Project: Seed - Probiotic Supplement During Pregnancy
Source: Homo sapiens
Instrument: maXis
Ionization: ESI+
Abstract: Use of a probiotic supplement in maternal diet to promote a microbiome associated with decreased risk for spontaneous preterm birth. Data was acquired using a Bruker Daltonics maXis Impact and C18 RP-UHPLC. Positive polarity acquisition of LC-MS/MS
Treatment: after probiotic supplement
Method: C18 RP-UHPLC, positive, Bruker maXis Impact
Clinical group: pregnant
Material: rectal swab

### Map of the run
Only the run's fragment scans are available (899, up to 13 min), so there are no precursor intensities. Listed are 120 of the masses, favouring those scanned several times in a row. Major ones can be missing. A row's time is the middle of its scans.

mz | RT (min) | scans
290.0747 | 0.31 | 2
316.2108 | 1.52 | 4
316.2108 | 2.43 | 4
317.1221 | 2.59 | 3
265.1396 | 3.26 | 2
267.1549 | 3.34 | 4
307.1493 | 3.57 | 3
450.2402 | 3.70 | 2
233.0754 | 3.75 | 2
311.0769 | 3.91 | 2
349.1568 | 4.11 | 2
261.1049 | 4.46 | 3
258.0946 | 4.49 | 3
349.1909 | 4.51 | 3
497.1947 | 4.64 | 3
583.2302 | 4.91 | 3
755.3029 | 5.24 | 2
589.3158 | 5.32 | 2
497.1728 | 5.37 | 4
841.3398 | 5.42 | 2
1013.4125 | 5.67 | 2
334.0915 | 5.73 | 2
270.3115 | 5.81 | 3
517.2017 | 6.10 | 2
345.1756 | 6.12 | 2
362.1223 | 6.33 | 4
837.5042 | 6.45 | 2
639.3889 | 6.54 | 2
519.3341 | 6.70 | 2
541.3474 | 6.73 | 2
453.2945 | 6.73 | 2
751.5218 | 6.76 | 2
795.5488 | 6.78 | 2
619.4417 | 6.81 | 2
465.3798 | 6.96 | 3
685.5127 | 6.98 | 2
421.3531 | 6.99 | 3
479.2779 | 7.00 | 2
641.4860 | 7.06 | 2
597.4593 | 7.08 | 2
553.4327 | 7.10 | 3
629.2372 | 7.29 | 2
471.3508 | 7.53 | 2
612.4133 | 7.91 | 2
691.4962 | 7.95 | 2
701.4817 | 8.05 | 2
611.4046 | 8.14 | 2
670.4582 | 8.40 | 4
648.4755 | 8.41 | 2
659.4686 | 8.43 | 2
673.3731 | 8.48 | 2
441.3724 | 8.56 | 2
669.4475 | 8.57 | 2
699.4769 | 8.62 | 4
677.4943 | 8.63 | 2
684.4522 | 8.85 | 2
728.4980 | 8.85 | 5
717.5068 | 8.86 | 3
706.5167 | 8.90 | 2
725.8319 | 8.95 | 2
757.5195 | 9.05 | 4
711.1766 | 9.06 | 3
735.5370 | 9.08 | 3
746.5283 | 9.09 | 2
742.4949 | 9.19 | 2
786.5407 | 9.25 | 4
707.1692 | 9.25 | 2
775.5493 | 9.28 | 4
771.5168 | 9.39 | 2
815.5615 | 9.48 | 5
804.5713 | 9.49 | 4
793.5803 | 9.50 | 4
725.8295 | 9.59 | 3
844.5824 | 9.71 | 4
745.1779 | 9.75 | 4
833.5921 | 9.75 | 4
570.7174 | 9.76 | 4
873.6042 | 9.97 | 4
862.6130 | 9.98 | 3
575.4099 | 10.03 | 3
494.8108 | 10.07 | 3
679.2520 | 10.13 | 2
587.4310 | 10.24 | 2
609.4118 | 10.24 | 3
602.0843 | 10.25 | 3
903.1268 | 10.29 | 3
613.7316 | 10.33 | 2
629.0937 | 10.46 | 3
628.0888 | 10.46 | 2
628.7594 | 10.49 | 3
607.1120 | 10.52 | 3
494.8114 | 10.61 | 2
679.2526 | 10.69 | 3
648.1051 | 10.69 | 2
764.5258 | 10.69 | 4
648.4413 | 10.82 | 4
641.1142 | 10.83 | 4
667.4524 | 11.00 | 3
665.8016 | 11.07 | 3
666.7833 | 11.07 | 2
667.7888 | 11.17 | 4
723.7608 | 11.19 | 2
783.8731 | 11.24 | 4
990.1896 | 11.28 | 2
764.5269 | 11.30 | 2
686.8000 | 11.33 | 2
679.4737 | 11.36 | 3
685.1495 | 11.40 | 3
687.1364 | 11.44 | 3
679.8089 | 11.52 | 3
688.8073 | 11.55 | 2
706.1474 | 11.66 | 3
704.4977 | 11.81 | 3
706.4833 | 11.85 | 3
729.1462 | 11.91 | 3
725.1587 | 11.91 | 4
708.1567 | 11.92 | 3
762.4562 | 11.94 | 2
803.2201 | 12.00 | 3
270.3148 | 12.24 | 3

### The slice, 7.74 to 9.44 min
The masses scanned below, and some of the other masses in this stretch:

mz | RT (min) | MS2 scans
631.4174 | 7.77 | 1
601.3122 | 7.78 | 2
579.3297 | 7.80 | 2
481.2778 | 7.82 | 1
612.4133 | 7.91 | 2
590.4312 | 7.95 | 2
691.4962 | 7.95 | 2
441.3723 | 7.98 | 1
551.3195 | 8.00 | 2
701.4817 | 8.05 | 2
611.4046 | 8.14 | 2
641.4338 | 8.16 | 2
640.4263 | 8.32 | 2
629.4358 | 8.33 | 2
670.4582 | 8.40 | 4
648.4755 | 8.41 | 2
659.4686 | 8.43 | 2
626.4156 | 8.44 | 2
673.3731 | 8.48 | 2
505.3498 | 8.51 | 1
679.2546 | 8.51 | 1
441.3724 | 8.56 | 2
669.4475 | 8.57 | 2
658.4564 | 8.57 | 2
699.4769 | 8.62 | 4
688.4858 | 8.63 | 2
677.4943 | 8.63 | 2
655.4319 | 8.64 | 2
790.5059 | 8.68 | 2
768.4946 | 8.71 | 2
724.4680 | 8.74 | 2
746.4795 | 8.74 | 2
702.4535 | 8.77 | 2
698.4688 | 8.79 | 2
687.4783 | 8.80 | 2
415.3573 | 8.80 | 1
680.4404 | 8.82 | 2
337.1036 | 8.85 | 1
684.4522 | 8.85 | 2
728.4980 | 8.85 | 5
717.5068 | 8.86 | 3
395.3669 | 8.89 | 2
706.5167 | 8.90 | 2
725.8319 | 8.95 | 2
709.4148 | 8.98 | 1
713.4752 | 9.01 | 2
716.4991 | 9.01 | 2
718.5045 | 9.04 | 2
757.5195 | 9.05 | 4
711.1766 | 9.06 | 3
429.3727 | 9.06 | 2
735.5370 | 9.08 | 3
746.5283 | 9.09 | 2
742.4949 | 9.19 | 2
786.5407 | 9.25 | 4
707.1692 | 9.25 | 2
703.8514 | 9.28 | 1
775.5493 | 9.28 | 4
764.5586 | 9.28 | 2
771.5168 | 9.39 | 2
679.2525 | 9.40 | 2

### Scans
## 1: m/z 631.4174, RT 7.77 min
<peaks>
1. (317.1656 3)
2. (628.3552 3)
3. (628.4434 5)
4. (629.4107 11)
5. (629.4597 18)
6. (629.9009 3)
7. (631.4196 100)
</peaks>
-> Tentative composition C35H60NaO8+. Another ion of the same compound would help confirm this.

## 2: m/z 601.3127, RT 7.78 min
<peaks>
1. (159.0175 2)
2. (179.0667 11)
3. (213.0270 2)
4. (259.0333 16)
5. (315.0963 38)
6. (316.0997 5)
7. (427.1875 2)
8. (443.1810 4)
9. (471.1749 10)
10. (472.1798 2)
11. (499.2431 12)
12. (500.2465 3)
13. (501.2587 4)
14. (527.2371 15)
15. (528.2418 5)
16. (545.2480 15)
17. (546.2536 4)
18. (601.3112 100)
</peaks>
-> Likely formula C28H51O10P ([M+Na]+, ion C28H51NaO10P+). Confidence 0.85.
Fragment ions: 159.0175 C4H9NaO3P+ | 179.0667 C8H12NaO3+ | 213.0270 C7H11NaO4P+ | 427.1875 C19H33NaO7P+ | 443.1810 C19H33NaO8P+ | 471.1749 C20H33NaO9P+ | 527.2371 C24H41NaO9P+ loss of C4H10O | 545.2480 C24H43NaO10P+ loss of C4H8 | 601.3112 precursor

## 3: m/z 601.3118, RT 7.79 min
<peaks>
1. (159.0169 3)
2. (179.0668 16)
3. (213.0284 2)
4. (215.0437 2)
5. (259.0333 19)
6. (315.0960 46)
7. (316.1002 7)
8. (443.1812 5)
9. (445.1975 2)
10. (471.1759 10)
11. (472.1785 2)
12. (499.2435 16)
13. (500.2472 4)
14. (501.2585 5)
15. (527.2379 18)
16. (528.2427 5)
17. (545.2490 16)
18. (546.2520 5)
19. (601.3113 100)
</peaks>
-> Likely formula C28H51O10P ([M+Na]+, ion C28H51NaO10P+). Confidence 0.85.
Fragment ions: 159.0169 C4H9NaO3P+ | 179.0668 C8H12NaO3+ | 213.0284 C7H11NaO4P+ | 215.0437 C7H13NaO4P+ | 443.1812 C19H33NaO8P+ | 471.1759 C20H33NaO9P+ | 527.2379 C24H41NaO9P+ loss of C4H10O | 545.2490 C24H43NaO10P+ loss of C4H8 | 601.3113 precursor

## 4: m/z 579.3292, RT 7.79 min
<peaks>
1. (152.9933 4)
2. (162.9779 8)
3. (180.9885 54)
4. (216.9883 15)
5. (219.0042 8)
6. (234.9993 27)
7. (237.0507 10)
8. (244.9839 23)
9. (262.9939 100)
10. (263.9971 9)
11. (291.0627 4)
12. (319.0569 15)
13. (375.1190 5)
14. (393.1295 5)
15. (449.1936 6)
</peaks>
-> Appears at about the same time as scan 2, and the two masses fit one molecule, C28H51O10P, as [M+Na]+ there and [M+H]+ here. That would make the ion C28H52O10P+.
Fragment ions: 152.9933 C3H6O5P+ | 162.9779 C4H4O5P+ | 180.9885 C4H6O6P+ | 216.9883 C7H6O6P+ | 219.0042 C7H8O6P+ | 234.9993 C7H8O7P+ | 237.0507 C8H14O6P+ | 244.9839 C8H6O7P+ | 262.9939 C8H8O8P+ | 393.1295 C16H26O9P+ | 449.1936 C20H34O9P+

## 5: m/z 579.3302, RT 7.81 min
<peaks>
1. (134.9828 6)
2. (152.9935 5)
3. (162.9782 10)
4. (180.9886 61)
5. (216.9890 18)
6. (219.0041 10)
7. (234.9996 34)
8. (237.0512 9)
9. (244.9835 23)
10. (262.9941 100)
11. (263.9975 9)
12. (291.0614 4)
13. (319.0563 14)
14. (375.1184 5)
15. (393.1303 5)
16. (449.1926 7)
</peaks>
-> Elutes with scan 2, and the two masses fit one molecule, C28H51O10P, as [M+Na]+ there and [M+H]+ here. So this ion is probably C28H52O10P+.
Candidates for C28H51O10P [M+H]+, with the chance of each: CCCCOC(=O)CC(C(=O)OCCCC)P(=O)(OCCCC)C(CC(=O)OCCCC)C(=O)OCCCC (in silico) 13% | other 87%
Fragment ions: 134.9828 C3H4O4P+ | 152.9935 C3H6O5P+ | 162.9782 C4H4O5P+ | 180.9886 C4H6O6P+ | 216.9890 C7H6O6P+ | 219.0041 C7H8O6P+ | 234.9996 C7H8O7P+ | 237.0512 C8H14O6P+ | 244.9835 C8H6O7P+ | 262.9941 C8H8O8P+ | 291.0614 C11H16O7P+ | 393.1303 C16H26O9P+ | 449.1926 C20H34O9P+

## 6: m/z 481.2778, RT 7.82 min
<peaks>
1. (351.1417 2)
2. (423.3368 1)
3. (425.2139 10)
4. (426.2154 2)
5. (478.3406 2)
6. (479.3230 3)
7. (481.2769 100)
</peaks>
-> Likely formula C24H42O8 ([M+Na]+, ion C24H42NaO8+). Another ion of the same compound would help confirm this. Confidence 0.90.
Fragment ions: 351.1417 C16H24NaO7+ | 425.2139 C20H34NaO8+ loss of C4H8 | 481.2769 precursor

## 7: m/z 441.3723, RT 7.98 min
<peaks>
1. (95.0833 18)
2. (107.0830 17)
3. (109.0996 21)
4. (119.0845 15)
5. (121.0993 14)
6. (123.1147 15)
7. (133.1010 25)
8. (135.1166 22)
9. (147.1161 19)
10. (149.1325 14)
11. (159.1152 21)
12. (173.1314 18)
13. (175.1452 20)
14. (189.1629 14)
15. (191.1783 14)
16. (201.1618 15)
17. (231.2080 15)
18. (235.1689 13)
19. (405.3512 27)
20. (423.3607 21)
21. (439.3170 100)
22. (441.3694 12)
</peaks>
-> Ion formula C30H49O2+; adduct and structure open. Confidence 0.99.
Candidates, with the chance of each: Protopanaxatriol, CC(C)=CCCC(C)(O)C1CCC2(C)C1C(O)CC1C3(C)CCC(O)C(C)(C)C3C(O)CC12C as [M+H-2H2O]+ 7% | 22-Hydoxy-2-hopen-1-one, CC(C)(O)C1CCC2(C)C1CCC1(C)C2CCC2C3(C)C(=O)C=CC(C)(C)C3CCC21C as [M+H]+ 3% | other 90%
Fragment ions: 109.0996 C8H13+ | 119.0845 C9H11+ | 133.1010 C10H13+ | 135.1166 C10H15+ | 147.1161 C11H15+ | 149.1325 C11H17+ | 159.1152 C12H15+ | 173.1314 C13H17+ | 189.1629 C14H21+ | 191.1783 C14H23+ | 201.1618 C15H21+ | 235.1689 C15H23O2+ | 405.3512 C30H45+ loss of 2 H2O | 423.3607 C30H47O+ loss of H2O | 441.3694 precursor

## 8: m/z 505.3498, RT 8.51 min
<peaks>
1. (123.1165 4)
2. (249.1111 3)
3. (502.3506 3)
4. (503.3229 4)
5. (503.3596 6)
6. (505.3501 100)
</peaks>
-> Tentative composition C28H50NaO6+. Another ion of the same compound would help confirm this.

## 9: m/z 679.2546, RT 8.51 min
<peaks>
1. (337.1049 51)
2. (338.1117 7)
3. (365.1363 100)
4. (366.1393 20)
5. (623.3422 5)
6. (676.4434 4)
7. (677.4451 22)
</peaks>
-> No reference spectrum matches. Formula candidates: C40H39O10+, score 0.17.

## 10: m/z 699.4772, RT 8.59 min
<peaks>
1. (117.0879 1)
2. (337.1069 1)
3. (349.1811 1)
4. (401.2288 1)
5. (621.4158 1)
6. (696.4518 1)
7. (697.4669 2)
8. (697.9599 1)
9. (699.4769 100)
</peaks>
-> Tentative composition C40H68NaO8+. A better scan would help confirm this.

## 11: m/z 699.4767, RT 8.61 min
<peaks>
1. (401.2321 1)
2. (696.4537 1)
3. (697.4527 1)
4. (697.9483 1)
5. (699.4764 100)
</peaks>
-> Tentative composition C40H68NaO8+. A better scan would help confirm this.

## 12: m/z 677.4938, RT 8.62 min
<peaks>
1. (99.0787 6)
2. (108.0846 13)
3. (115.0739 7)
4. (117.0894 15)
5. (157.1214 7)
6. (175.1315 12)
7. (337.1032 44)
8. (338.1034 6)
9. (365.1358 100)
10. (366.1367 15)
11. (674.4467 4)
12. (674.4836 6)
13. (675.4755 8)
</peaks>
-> Tentative composition C40H69O8+. Another ion of the same compound would help confirm this.

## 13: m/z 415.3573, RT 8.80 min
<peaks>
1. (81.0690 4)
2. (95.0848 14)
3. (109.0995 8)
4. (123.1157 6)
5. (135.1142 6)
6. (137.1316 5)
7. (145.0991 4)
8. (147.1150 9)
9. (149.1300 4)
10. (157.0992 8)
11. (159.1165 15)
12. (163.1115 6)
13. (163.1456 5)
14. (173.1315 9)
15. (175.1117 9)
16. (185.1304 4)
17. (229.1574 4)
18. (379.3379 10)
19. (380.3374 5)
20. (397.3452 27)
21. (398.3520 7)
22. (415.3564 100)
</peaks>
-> Likely formula C28H46O2 ([M+H]+, ion C28H47O2+). Confidence 0.80. Class: Steroids and steroid derivatives.
Candidates for C28H46O2 [M+H]+, with the chance of each: CC(C)C(C)CCC(C)C1CCC2C3C(C=O)=C4CC(O)CCC4(C)C3CCC12C 17% | 7-Ketocampesterol, CC(C)C(C)CCC(C)C1CCC2C3C(=O)C=C4CC(O)CCC4(C)C3CCC12C 12% | CCC(CCCC1CCC2C3C(=O)C=C4CC(O)CCC4(C)C3CCC12C)C(C)C 3% | other 68%
Fragment ions: 81.0690 C6H9+ | 95.0848 C7H11+ | 109.0995 C8H13+ | 123.1157 C9H15+ | 137.1316 C10H17+ | 159.1165 C12H15+ | 163.1115 C11H15O+ | 173.1315 C13H17+ | 175.1117 C12H15O+ | 229.1574 C16H21O+ | 379.3379 C28H43+ loss of 2 H2O | 397.3452 C28H45O+ loss of H2O | 415.3564 precursor

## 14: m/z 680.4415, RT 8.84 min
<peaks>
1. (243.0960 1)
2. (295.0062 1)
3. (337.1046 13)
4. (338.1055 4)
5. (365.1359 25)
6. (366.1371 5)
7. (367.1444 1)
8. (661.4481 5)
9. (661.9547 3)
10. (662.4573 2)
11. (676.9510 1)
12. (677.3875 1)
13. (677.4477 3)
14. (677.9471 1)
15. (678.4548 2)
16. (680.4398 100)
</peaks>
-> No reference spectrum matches. Formula candidates: C37H62NO10+, score 0.11.

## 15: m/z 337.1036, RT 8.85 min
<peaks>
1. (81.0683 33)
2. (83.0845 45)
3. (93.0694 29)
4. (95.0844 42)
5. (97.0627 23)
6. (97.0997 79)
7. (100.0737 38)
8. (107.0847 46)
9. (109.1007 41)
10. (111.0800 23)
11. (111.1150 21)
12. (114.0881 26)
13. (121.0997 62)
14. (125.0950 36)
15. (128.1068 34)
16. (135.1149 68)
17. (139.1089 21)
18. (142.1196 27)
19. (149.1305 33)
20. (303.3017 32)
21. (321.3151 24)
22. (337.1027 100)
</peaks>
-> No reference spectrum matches. No confident formula. By mass alone: 97.0997 C7H13+, 83.0845 C6H11+.

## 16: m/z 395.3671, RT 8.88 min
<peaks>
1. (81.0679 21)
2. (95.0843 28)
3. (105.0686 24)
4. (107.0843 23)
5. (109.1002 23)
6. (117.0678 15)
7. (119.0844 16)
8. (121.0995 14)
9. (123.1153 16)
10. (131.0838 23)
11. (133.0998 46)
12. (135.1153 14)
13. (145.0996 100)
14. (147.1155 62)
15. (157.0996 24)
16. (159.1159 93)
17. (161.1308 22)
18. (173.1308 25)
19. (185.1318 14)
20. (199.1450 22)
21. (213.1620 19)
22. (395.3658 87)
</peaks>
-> Tentative composition C29H47+. Confidence 0.88. Class: Steroids and steroid derivatives.
Candidates, with the chance of each: Ikshusterol, CCC(CCC(C)C1CCC2C3C(O)C=C4CC(O)CCC4(C)C3CCC12C)C(C)C as [M+H-2H2O]+ 19% | Stigmast-4-ene-3,6-diol, CCC(CCC(C)C1CCC2C3CC(O)C4=CC(O)CCC4(C)C3CCC12C)C(C)C as [M+H-2H2O]+ 4% | CCC(CCC(C)C1CCC2C3C=CC4=CC=CCC4(C)C3CCC12C)C(C)C as [M+H]+ 4% | other 73%
Fragment ions: 95.0843 C7H11+ | 105.0686 C8H9+ | 107.0843 C8H11+ | 109.1002 C8H13+ | 119.0844 C9H11+ | 121.0995 C9H13+ | 123.1153 C9H15+ | 133.0998 C10H13+ | 135.1153 C10H15+ | 145.0996 C11H13+ | 147.1155 C11H15+ | 157.0996 C12H13+ | 159.1159 C12H15+ | 173.1308 C13H17+ | 185.1318 C14H17+ | 213.1620 C16H21+ | 395.3658 precursor

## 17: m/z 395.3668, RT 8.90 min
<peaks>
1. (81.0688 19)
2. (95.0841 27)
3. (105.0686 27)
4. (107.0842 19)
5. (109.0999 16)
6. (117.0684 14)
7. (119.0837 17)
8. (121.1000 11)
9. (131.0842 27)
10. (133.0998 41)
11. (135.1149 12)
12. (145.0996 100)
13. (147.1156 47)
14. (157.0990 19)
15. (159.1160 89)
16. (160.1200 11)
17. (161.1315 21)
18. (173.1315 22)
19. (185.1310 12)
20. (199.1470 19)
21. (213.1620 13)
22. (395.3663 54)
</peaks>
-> Tentative composition C29H47+. Confidence 0.88. Class: Steroids and steroid derivatives.
Candidates, with the chance of each: Ikshusterol, CCC(CCC(C)C1CCC2C3C(O)C=C4CC(O)CCC4(C)C3CCC12C)C(C)C as [M+H-2H2O]+ 19% | Stigmast-4-ene-3,6-diol, CCC(CCC(C)C1CCC2C3CC(O)C4=CC(O)CCC4(C)C3CCC12C)C(C)C as [M+H-2H2O]+ 4% | CCC(CCC(C)C1CCC2C3C=CC4=CC=CCC4(C)C3CCC12C)C(C)C as [M+H]+ 4% | other 73%
Fragment ions: 81.0688 C6H9+ | 95.0841 C7H11+ | 105.0686 C8H9+ | 107.0842 C8H11+ | 109.0999 C8H13+ | 117.0684 C9H9+ | 121.1000 C9H13+ | 131.0842 C10H11+ | 133.0998 C10H13+ | 145.0996 C11H13+ | 147.1156 C11H15+ | 159.1160 C12H15+ | 161.1315 C12H17+ | 173.1315 C13H17+ | 185.1310 C14H17+ | 199.1470 C15H19+ | 213.1620 C16H21+ | 395.3663 precursor

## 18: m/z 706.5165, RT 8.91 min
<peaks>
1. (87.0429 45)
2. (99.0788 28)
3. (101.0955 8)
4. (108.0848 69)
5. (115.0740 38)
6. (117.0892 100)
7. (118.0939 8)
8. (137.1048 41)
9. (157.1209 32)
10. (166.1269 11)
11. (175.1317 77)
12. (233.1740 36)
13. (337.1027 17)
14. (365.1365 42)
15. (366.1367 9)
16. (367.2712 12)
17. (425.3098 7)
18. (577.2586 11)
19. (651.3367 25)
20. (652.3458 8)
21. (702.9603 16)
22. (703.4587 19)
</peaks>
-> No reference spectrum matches. No confident formula. By mass alone: 87.0429 C4H7O2+.

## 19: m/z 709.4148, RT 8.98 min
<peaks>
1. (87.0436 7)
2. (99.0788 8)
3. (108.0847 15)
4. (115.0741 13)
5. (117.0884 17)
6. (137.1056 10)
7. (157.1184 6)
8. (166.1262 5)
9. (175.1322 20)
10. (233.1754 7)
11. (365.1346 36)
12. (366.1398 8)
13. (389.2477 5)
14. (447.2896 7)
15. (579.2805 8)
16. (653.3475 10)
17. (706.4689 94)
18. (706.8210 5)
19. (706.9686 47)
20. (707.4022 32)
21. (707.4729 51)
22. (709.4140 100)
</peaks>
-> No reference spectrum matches. No confident formula. Mass differences fit C4H8 to 653.3475. By mass alone: 87.0436 C4H7O2+.

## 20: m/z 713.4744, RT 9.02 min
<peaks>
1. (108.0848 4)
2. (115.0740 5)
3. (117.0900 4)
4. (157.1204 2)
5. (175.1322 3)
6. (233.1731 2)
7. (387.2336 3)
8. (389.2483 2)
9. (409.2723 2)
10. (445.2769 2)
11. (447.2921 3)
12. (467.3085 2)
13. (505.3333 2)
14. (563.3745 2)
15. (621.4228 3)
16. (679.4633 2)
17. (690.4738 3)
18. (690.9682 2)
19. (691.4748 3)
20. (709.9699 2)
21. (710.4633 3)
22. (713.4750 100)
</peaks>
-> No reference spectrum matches. No confident formula.

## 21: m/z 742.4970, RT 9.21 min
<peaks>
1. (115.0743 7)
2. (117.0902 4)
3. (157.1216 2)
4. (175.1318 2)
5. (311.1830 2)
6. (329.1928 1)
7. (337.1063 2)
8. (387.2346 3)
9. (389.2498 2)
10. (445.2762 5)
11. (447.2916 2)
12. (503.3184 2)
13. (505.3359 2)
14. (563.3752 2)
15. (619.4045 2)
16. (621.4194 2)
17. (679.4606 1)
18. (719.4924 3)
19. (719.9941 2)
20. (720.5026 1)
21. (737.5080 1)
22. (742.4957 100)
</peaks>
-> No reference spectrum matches. Formula candidates: C40H73NO9P+, score 0.10.

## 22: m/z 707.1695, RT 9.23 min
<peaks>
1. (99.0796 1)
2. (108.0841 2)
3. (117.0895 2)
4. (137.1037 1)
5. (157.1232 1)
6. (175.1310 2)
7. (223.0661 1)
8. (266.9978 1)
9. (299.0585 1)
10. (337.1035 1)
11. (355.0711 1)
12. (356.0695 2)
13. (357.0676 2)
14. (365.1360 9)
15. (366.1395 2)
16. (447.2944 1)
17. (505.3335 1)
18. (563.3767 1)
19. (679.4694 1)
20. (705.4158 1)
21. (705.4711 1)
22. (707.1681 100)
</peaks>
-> Likely siloxane background ion. A better scan would help confirm this. Confidence 0.93.

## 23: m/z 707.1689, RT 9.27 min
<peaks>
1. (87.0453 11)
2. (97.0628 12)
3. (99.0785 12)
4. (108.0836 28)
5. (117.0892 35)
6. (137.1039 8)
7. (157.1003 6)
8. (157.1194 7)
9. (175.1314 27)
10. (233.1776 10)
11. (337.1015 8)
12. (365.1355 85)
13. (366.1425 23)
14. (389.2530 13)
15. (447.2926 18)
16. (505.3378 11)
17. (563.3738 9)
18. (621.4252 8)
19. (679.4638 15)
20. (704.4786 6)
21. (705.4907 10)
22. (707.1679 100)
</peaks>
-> Likely siloxane background ion. A better scan would help confirm this. Confidence 0.92.

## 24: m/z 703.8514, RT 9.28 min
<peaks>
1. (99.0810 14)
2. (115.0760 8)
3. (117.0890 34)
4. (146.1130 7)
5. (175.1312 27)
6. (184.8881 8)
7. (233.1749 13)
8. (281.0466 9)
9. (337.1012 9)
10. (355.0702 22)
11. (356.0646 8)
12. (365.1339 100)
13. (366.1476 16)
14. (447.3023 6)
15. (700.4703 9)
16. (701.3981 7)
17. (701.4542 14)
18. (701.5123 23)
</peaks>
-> Likely siloxane background ion. A better scan would help confirm this. Confidence 0.93.

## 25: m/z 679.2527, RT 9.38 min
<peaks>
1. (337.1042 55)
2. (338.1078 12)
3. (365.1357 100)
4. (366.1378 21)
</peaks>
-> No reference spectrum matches. Formula candidates: C40H39O10+, score 0.12.

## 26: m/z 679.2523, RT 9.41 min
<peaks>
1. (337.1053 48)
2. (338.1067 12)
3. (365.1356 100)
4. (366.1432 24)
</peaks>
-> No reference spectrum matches. Formula candidates: C40H39O10+, score 0.18.

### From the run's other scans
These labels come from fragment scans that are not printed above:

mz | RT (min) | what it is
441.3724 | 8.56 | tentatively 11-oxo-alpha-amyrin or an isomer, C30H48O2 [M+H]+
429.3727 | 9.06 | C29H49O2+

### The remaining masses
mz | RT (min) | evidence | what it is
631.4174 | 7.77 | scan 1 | tentatively C35H60NaO8+
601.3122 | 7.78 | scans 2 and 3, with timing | probably [M+Na]+ of the molecule that gives 579.3297 (C28H51O10P)
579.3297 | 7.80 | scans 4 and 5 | probably C28H51O10P [M+H]+
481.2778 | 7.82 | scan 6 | probably C24H42O8 [M+Na]+
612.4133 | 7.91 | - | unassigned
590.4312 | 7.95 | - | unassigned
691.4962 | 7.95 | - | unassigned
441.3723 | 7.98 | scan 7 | C30H49O2+
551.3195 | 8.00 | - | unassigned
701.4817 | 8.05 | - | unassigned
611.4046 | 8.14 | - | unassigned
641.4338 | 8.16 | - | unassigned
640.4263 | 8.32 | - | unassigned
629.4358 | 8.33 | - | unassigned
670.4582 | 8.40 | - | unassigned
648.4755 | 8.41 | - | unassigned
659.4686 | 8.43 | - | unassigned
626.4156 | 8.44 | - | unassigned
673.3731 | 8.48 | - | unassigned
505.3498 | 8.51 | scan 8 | tentatively C28H50NaO6+
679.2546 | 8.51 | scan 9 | unassigned
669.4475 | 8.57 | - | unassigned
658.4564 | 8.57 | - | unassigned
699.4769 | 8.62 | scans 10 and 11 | tentatively C40H68NaO8+
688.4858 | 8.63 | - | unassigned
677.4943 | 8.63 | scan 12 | tentatively C40H69O8+
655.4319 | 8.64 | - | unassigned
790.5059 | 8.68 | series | probably an ethoxylated polymer, one of a series with steps of C2H4O
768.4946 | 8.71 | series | probably an ethoxylated polymer, one of a series with steps of C2H4O
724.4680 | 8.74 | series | probably an ethoxylated polymer, one of a series with steps of C2H4O
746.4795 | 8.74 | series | probably an ethoxylated polymer, one of a series with steps of C2H4O
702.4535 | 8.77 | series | probably an ethoxylated polymer, one of a series with steps of C2H4O
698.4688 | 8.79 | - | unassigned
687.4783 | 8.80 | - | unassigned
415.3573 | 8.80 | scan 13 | probably C28H46O2 [M+H]+
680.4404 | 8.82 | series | probably an ethoxylated polymer, one of a series with steps of C2H4O
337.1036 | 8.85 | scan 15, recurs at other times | unassigned (perhaps background, or a peak's tail)
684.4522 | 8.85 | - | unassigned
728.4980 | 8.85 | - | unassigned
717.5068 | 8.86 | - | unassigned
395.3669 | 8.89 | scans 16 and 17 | tentatively C29H47+
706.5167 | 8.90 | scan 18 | unassigned
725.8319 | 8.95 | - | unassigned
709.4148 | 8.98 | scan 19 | unassigned
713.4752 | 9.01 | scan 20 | unassigned
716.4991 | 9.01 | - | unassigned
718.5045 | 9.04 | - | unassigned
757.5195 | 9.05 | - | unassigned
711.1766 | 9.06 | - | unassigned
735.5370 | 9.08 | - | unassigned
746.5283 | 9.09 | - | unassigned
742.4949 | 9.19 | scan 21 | unassigned
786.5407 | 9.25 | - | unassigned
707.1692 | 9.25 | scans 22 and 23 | probably a siloxane background ion
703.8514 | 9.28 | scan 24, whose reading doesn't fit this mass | unassigned
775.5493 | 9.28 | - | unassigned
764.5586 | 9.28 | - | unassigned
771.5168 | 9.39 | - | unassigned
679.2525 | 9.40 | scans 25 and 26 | unassigned

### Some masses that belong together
- At 7.80 min, 2 masses probably come from one molecule, C28H51O10P: 579.3297 [M+H]+ and 601.3122 [M+Na]+.